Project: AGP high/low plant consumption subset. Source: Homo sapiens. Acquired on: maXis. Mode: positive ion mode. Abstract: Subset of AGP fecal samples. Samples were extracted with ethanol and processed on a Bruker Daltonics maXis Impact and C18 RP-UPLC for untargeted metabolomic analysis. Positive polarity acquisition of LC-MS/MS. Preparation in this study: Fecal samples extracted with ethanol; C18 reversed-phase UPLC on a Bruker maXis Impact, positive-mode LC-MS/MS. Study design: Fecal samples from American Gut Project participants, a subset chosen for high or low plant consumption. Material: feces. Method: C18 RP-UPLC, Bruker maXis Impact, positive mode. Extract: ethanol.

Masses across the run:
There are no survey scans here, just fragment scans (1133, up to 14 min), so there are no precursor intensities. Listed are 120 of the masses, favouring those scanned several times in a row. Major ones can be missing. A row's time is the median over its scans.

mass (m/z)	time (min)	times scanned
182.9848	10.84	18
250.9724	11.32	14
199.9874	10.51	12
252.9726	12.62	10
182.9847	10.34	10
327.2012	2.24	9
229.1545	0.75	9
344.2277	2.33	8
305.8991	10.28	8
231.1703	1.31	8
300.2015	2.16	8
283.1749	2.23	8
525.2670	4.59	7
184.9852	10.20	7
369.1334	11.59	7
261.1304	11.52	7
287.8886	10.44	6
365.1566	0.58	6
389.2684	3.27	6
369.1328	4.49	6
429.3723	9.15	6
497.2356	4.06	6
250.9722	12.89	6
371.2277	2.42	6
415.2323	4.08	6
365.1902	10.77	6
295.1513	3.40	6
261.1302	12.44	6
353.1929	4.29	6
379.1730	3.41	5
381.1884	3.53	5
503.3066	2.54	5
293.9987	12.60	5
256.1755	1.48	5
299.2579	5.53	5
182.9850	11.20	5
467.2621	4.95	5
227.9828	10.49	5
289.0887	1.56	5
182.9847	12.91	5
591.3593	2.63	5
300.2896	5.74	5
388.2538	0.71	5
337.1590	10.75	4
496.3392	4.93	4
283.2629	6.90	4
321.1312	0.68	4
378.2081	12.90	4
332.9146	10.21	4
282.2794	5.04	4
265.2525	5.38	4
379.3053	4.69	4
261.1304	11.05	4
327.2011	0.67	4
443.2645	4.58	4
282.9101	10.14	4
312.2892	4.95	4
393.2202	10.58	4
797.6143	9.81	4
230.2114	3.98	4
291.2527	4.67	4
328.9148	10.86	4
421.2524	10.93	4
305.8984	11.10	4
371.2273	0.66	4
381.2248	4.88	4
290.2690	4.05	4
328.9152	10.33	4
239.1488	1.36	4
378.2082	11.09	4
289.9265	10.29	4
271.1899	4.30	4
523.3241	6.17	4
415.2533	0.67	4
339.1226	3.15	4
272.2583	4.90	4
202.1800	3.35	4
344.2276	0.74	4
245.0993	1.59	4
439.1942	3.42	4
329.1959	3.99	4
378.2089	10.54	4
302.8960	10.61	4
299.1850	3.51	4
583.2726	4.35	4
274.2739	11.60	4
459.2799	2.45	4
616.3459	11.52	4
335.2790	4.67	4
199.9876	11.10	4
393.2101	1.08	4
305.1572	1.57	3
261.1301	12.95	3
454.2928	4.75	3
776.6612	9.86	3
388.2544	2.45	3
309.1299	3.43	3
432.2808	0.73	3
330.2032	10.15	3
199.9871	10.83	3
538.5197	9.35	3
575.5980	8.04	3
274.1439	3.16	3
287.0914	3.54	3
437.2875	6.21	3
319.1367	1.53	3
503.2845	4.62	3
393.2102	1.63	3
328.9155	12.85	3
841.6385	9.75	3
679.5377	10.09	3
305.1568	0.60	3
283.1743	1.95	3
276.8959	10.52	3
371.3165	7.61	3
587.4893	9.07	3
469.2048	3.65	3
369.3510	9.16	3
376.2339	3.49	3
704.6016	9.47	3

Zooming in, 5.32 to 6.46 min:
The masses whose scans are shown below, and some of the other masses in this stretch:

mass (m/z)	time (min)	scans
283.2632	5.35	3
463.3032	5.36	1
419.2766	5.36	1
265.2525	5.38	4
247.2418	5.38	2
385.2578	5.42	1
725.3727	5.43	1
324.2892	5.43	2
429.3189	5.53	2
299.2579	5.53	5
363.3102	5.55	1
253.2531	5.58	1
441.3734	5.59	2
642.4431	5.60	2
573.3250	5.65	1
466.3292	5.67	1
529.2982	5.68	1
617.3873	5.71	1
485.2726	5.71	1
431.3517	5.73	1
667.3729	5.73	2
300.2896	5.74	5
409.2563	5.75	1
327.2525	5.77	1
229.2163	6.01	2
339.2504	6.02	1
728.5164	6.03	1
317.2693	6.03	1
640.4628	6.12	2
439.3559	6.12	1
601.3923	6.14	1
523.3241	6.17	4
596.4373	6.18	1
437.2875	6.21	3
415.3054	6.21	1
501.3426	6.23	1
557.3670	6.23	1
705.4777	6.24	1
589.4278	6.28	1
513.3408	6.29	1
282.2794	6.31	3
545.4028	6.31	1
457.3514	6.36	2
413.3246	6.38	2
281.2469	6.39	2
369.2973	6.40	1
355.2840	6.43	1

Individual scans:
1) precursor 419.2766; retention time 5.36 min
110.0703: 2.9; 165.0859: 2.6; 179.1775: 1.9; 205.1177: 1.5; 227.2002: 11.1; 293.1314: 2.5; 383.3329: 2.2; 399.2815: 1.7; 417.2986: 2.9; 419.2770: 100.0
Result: Tentative composition C23H40NaO5+. Another ion of the same compound would help confirm this.

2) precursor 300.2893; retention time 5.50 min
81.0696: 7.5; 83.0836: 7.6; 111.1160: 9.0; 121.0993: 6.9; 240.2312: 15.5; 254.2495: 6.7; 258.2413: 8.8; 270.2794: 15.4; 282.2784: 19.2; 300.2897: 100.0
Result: Composition C18H38NO2+; not identified further. (p = 1.00).
Assigned peaks:
  m/z 81.0696 C6H9+
  m/z 111.1160 C8H15+
  m/z 240.2312 C15H30NO+ loss of C3H8O
  m/z 258.2413 C15H32NO2+ loss of C3H6
  m/z 282.2784 C18H36NO+ loss of H2O
  m/z 300.2897 precursor

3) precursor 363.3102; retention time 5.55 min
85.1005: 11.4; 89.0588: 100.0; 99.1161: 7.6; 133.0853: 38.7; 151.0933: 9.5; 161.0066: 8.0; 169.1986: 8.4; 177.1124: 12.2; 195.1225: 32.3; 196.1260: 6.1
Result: [M+H]+ of C20H42O5; a weak lead is 3,6,9,12-Tetraoxatetracosan-1-ol, CCCCCCCCCCCCOCCOCCOCCOCCO or something close to it. (p = 0.56). Class: Organooxygen compounds.
Chance of each structure for C20H42O5 [M+H]+:
  3,6,9,12-Tetraoxatetracosan-1-ol, CCCCCCCCCCCCOCCOCCOCCOCCO, p=0.40
  none of these, p=0.60
Assigned peaks:
  m/z 85.1005 C6H13+
  m/z 99.1161 C7H15+
  m/z 195.1225 C8H19O5+

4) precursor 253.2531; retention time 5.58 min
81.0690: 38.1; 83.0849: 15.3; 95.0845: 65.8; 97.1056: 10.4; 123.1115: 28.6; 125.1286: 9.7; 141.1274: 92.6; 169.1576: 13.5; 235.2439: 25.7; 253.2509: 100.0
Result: Tentative composition C17H33O+. The call may need more than this one scan. (p = 0.63).
Assigned peaks:
  m/z 81.0690 C6H9+
  m/z 83.0849 C6H11+
  m/z 95.0845 C7H11+
  m/z 141.1274 C9H17O+
  m/z 169.1576 C11H21O+ loss of C6H12
  m/z 253.2509 precursor

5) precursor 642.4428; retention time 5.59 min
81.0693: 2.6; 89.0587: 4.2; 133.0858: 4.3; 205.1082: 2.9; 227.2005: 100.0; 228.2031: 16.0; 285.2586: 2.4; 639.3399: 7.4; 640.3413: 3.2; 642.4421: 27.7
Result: Likely formula C31H60O12 ([M+NH4]+, ion C31H64NO12+). (p = 0.80).
Chance of each structure for C31H60O12 [M+NH4]+:
  CCCCCCCCCCCC(=O)OCCOCCOCCOCCOCCOCCOCCOCCOCCC(=O)O, p=0.48
  CCCCCCCCCCCC(=O)OCCOCCOCCOCCOCCOCCOCCOCCOCC(=O)OC, p=0.18
  none of these, p=0.34
Assigned peaks:
  m/z 89.0587 C4H9O2+
  m/z 133.0858 C6H13O3+
  m/z 227.2005 C14H27O2+
  m/z 642.4421 precursor

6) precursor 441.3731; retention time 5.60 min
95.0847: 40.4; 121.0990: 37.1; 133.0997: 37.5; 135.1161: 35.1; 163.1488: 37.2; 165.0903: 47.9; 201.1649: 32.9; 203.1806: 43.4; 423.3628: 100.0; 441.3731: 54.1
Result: Composition C30H49O2+; not identified further. (p = 1.00).
Assigned peaks:
  m/z 95.0847 C7H11+
  m/z 135.1161 C10H15+
  m/z 165.0903 C10H13O2+

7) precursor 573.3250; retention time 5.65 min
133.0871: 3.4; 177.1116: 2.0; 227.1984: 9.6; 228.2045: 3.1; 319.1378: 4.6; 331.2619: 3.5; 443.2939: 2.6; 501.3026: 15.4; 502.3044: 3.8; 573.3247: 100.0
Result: No formula scored well. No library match.

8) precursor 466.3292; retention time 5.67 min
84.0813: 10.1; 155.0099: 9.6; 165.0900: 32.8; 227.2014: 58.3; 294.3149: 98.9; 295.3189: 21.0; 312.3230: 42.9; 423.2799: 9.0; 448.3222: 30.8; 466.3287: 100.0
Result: Tentative composition C23H49NO6P+. The call may need more than this one scan.

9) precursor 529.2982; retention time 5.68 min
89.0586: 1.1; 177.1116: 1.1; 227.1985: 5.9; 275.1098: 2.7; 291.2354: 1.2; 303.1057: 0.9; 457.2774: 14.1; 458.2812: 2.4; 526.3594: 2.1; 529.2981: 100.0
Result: Likely formula C25H46O10 ([M+Na]+, ion C25H46NaO10+). (p = 0.74).
Assigned peaks:
  m/z 89.0586 C4H9O2+
  m/z 177.1116 C8H17O4+
  m/z 275.1098 C10H20NaO7+
  m/z 303.1057 C13H19O8+
  m/z 457.2774 C24H41O8+
  m/z 529.2981 precursor

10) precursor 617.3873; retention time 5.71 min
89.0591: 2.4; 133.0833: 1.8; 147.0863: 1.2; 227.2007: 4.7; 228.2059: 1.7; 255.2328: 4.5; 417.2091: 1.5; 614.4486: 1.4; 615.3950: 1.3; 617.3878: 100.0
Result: Small ions: 89.0591 C4H9O2+. Commonly read as 89.0591 (polyethylene glycol unit), though other structures fit. No formula scored well. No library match.

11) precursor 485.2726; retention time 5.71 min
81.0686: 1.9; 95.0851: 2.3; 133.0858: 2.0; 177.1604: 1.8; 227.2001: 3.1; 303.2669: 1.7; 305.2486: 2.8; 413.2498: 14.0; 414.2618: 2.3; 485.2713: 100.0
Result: Small ions: 133.0858 C6H13O3+, 95.0851 C7H11+. No formula scored well. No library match.

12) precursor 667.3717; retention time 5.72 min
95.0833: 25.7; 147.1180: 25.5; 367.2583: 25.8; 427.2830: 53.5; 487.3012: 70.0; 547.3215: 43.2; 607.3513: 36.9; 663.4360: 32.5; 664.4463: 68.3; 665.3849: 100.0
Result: No formula scored well. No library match.

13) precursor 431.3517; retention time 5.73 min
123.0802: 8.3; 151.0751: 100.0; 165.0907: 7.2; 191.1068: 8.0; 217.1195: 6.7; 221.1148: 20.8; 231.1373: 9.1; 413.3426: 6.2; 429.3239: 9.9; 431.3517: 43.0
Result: Likely formula C28H46O3 ([M+H]+, ion C28H47O3+). (p = 0.83). Class: Prenol lipids.
Chance of each structure for C28H46O3 [M+H]+:
  Cc1c(O)cc2c(c1C)OC(C)(C(=O)CCC(C)CCCC(C)CCCC(C)C)CC2 (in silico), p=0.08
  Cc1c(O)cc2c(c1C)OC(C)(CCCC(C)CCCC(C)CCCC(C)C)CC2=O, p=0.04
  none of these, p=0.88
Assigned peaks:
  m/z 123.0802 C8H11O+
  m/z 151.0751 C9H11O2+
  m/z 165.0907 C10H13O2+
  m/z 191.1068 C12H15O2+
  m/z 231.1373 C15H19O2+
  m/z 431.3517 precursor

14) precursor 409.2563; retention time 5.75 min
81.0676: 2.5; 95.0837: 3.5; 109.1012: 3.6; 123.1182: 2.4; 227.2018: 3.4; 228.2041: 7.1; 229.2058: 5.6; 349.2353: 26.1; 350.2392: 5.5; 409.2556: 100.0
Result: Tentative composition C21H38NaO6+. (p = 0.57).
Assigned peaks:
  m/z 109.1012 C8H13+
  m/z 349.2353 C21H33O4+
  m/z 409.2556 precursor

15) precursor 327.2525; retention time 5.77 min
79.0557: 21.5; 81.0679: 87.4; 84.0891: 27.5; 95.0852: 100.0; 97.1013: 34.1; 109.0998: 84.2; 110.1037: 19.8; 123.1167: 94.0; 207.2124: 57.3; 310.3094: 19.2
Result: Composition C19H35O4+; not identified further.

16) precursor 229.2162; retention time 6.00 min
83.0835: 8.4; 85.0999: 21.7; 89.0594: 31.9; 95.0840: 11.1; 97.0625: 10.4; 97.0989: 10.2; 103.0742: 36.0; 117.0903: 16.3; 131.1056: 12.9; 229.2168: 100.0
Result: Likely formula C14H28O2 ([M+H]+, ion C14H29O2+). A better scan would help confirm this. (p = 0.80).
Chance of each structure for C14H28O2 [M+H]+:
  Methyl tridecanoate, CCCCCCCCCCCCC(=O)OC, p=0.35
  Ethyl dodecanoate, CCCCCCCCCCCC(=O)OCC, p=0.10
  Dodecyl acetate, CCCCCCCCCCCCOC(C)=O, p=0.07
  none of these, p=0.48
Assigned peaks:
  m/z 85.0999 C6H13+
  m/z 103.0742 C5H11O2+
  m/z 117.0903 C6H13O2+
  m/z 131.1056 C7H15O2+ loss of C7H14
  m/z 229.2168 precursor

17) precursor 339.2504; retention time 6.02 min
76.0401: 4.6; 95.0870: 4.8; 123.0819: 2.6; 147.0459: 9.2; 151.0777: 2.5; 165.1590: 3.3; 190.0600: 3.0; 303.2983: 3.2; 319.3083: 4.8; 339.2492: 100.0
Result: No formula scored well. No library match.

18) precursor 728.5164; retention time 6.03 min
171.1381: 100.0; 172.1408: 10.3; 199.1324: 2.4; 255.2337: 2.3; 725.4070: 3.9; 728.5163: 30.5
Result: Likely formula C36H70O13 ([M+NH4]+, ion C36H74NO13+). (p = 0.98).
Chance of each structure for C36H70O13 [M+NH4]+:
  CCCCCCCC(=O)OCCOCCOCCOCCOCCOCCOCCOCCOCCOCCOC(=O)CCCCCCC, p=0.45
  CCCCCCCC(=O)OCCOCCOCCOCCOCCOCCOCCOCCOCCOCCOC(=O)C(CC)CCCC, p=0.15
  CCCCC(CC)C(=O)OCCOCCOCCOCCOCCOCCOCCOCCOCCOCCOC(=O)C(CC)CCCC, p=0.04
  none of these, p=0.36
Assigned peaks:
  m/z 171.1381 C10H19O2+
  m/z 728.5163 precursor

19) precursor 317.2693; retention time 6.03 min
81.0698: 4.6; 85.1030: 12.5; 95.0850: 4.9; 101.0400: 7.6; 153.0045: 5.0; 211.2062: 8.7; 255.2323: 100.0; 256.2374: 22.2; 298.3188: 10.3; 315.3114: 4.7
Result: Tentative composition C18H37O4+. A better scan would help confirm this.

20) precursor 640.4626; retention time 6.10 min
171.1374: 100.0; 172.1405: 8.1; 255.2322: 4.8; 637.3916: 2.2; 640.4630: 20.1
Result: Likely formula C32H62O11 ([M+NH4]+, ion C32H66NO11+). (p = 0.96).
Chance of each structure for C32H62O11 [M+NH4]+:
  CCCCCCCC(=O)OCCOCCOCCOCCOCCOCCOCCOCCOC(=O)CCCCCCC, p=0.49
  CCCCCCCC(=O)OCCOCCOCCOCCOCCOCCOCCOCCOC(=O)C(CC)CCCC, p=0.05
  none of these, p=0.46
Assigned peaks:
  m/z 171.1374 C10H19O2+
  m/z 640.4630 precursor

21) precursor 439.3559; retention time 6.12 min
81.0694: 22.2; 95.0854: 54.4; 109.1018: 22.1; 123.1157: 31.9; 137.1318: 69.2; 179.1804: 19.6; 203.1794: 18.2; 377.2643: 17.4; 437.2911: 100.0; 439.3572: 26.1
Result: Composition C30H47O2+; not identified further.

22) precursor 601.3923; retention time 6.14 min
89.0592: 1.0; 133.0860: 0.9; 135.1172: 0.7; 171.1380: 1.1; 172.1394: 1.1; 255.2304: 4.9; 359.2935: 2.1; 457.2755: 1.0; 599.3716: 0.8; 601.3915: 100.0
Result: Likely formula C30H58O10 ([M+Na]+, ion C30H58NaO10+). (p = 0.95).
Chance of each structure for C30H58O10 [M+Na]+:
  CCCCCCCC(=O)OCCOCCOCCOCCOCCOCCOCCOC(=O)CCCCCCC, p=0.32
  CCCCC(CC)C(=O)OCCOCCOCCOCCOCCOCCOCCOC(=O)C(CC)CCCC, p=0.14
  CCCCCCCC(=O)OCCOCCOCCOCCOCCOCCOCCOC(=O)C(CC)CCCC, p=0.13
  none of these, p=0.41
Assigned peaks:
  m/z 89.0592 C4H9O2+
  m/z 133.0860 C6H13O3+
  m/z 135.1172 C10H15+
  m/z 171.1380 C10H19O2+
  m/z 255.2304 C16H31O2+
  m/z 457.2755 C22H42NaO8+
  m/z 601.3915 precursor

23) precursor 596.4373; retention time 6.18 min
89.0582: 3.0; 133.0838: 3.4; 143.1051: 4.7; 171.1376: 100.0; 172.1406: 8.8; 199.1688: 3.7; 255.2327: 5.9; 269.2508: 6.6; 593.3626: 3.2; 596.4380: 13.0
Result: Comes out with scan 22, and the two masses fit one molecule, C30H58O10, as [M+Na]+ there and [M+NH4]+ here. That would make the ion C30H62NO10+.
Assigned peaks:
  m/z 143.1051 C8H15O2+
  m/z 171.1376 C10H19O2+
  m/z 596.4380 precursor

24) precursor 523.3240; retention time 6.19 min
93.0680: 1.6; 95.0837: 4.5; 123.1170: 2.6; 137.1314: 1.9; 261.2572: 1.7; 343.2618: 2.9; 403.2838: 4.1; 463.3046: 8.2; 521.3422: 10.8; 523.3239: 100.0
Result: Tentative composition C27H48NaO8+. A better scan would help confirm this. (p = 0.79).
Chance of each structure for C27H48O8 [M+Na]+:
  2,3-diacetyloxypropyl 12-acetyloxyoctadecanoate, CCCCCCC(CCCCCCCCCCC(=O)OCC(COC(C)=O)OC(C)=O)OC(C)=O, p=0.14
  none of these, p=0.86
Assigned peaks:
  m/z 123.1170 C9H15+
  m/z 137.1314 C10H17+
  m/z 261.2572 C19H33+
  m/z 403.2838 C25H39O4+
  m/z 463.3046 C27H43O6+
  m/z 523.3239 precursor

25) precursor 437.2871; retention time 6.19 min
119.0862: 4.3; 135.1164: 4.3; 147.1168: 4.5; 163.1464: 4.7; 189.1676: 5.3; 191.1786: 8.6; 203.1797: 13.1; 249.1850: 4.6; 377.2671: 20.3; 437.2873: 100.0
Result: Tentative composition C23H42NaO6+. A better scan would help confirm this. (p = 0.88).
Assigned peaks:
  m/z 135.1164 C10H15+
  m/z 147.1168 C11H15+
  m/z 191.1786 C14H23+
  m/z 377.2671 C23H37O4+
  m/z 437.2873 precursor

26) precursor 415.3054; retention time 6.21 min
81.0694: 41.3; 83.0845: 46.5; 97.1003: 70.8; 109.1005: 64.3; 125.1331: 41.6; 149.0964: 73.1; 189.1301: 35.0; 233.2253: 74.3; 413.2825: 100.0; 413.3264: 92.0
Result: Tentative composition C23H43O6+. Another ion of the same compound would help confirm this. (p = 0.75).
Assigned peaks:
  m/z 81.0694 C6H9+
  m/z 83.0845 C6H11+
  m/z 97.1003 C7H13+
  m/z 109.1005 C8H13+
  m/z 149.0964 C10H13O+
  m/z 233.2253 C17H29+

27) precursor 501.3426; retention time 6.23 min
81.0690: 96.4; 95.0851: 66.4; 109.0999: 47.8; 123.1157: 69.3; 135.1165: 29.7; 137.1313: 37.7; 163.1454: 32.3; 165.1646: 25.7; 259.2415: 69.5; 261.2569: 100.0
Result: Tentative composition C27H49O8+. Another ion of the same compound would help confirm this. (p = 0.68).
Assigned peaks:
  m/z 81.0690 C6H9+
  m/z 95.0851 C7H11+
  m/z 109.0999 C8H13+
  m/z 123.1157 C9H15+
  m/z 135.1165 C10H15+
  m/z 137.1313 C10H17+
  m/z 259.2415 C19H31+
  m/z 261.2569 C19H33+

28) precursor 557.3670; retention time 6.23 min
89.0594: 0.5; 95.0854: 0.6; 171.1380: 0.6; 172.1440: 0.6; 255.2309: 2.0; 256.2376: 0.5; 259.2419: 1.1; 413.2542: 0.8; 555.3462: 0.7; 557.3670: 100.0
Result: Tentative composition C28H54NaO9+. (p = 0.66).
Assigned peaks:
  m/z 89.0594 C4H9O2+
  m/z 95.0854 C7H11+
  m/z 171.1380 C10H19O2+
  m/z 255.2309 C16H31O2+
  m/z 259.2419 C19H31+
  m/z 557.3670 precursor

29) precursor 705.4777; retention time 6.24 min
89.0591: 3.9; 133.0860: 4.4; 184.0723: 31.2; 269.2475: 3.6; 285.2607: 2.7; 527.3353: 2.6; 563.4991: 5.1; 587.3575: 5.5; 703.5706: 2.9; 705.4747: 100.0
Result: Small ions: 133.0860 C6H13O3+, 89.0591 C4H9O2+. No formula scored well. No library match.

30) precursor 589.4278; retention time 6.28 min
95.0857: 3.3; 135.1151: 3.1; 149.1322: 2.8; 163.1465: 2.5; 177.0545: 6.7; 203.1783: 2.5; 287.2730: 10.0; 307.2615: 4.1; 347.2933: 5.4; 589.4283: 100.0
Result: Small ions: 149.1322 C11H17+, 95.0857 C7H11+. No formula scored well. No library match.

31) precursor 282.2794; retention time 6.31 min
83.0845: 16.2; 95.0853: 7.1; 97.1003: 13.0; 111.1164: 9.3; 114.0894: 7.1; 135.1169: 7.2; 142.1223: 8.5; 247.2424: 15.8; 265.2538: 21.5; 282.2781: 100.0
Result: Composition C18H36NO+; not identified further.

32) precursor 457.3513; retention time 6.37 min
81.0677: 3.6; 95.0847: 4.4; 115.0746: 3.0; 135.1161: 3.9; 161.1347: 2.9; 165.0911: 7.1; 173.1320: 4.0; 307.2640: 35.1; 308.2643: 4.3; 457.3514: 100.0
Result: Small ions: 173.1320 C13H17+, 135.1161 C10H15+, 115.0746 C6H11O2+, 95.0847 C7H11+. No formula scored well. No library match.

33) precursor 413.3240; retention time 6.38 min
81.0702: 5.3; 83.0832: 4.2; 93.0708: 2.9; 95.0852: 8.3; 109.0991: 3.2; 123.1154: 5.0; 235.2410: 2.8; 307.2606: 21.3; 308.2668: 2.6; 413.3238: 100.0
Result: Small ions: 95.0852 C7H11+. No formula scored well. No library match.

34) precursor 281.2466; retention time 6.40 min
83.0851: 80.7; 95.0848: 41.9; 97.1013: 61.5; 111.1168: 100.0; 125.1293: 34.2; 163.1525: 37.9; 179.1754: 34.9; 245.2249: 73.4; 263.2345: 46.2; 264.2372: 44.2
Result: Likely formula C18H32O2 ([M+H]+, ion C18H33O2+).

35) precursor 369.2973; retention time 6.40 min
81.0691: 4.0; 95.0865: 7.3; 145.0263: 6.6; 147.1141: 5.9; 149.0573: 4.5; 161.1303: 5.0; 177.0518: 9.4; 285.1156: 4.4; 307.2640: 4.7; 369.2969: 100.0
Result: Tentative composition C20H42NaO4+. Another ion of the same compound would help confirm this.

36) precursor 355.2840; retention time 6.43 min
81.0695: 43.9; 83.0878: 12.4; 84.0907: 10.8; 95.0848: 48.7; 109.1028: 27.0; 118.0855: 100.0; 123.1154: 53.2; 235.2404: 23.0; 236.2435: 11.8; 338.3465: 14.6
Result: Composition C21H39O4+; not identified further.

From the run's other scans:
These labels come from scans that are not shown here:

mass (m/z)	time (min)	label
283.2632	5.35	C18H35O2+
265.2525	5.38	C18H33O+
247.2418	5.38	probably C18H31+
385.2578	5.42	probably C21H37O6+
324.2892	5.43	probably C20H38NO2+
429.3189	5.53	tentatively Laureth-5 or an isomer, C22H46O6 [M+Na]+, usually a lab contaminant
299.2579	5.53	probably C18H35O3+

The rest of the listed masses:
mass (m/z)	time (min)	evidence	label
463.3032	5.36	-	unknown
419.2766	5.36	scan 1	tentatively C23H40NaO5+
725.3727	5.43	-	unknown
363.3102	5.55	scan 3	tentatively 3,6,9,12-Tetraoxatetracosan-1-ol or an isomer, C20H42O5 [M+H]+, usually a lab contaminant
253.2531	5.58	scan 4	tentatively C17H33O+
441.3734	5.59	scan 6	C30H49O2+
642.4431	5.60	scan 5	probably C31H60O12 [M+NH4]+
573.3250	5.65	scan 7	unknown
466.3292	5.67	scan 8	tentatively C23H49NO6P+
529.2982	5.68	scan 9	probably C25H46O10 [M+Na]+
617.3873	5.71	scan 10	unknown
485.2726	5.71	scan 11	unknown
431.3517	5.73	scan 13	probably C28H46O3 [M+H]+
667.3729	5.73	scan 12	unknown
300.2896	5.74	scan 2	C18H38NO2+
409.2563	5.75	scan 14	tentatively C21H38NaO6+
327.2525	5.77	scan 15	probably C19H35O4+
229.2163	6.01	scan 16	probably C14H28O2 [M+H]+
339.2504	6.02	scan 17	unknown
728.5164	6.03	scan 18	probably C36H70O13 [M+NH4]+
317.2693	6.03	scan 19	tentatively C18H37O4+
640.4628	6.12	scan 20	probably C32H62O11 [M+NH4]+
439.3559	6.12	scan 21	probably C30H47O2+
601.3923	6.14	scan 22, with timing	probably [M+Na]+ of the molecule that gives 596.4373 (C30H58O10)
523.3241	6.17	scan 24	tentatively C27H48NaO8+
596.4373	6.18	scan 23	probably C30H58O10 [M+NH4]+
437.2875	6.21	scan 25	tentatively C23H42NaO6+
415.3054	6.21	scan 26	tentatively C23H43O6+
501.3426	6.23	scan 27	tentatively C27H49O8+
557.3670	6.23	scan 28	tentatively C28H54NaO9+
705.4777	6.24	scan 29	unknown
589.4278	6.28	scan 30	unknown
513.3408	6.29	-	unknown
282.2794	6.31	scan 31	probably C18H36NO+
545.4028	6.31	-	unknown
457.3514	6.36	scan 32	unknown
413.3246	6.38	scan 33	unknown
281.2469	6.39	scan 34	probably C18H32O2 [M+H]+
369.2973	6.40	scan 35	tentatively C20H42NaO4+
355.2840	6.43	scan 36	probably C21H39O4+

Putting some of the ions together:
- At 6.18 min, 2 masses probably come from one molecule, C30H58O10: 596.4373 [M+NH4]+ and 601.3923 [M+Na]+.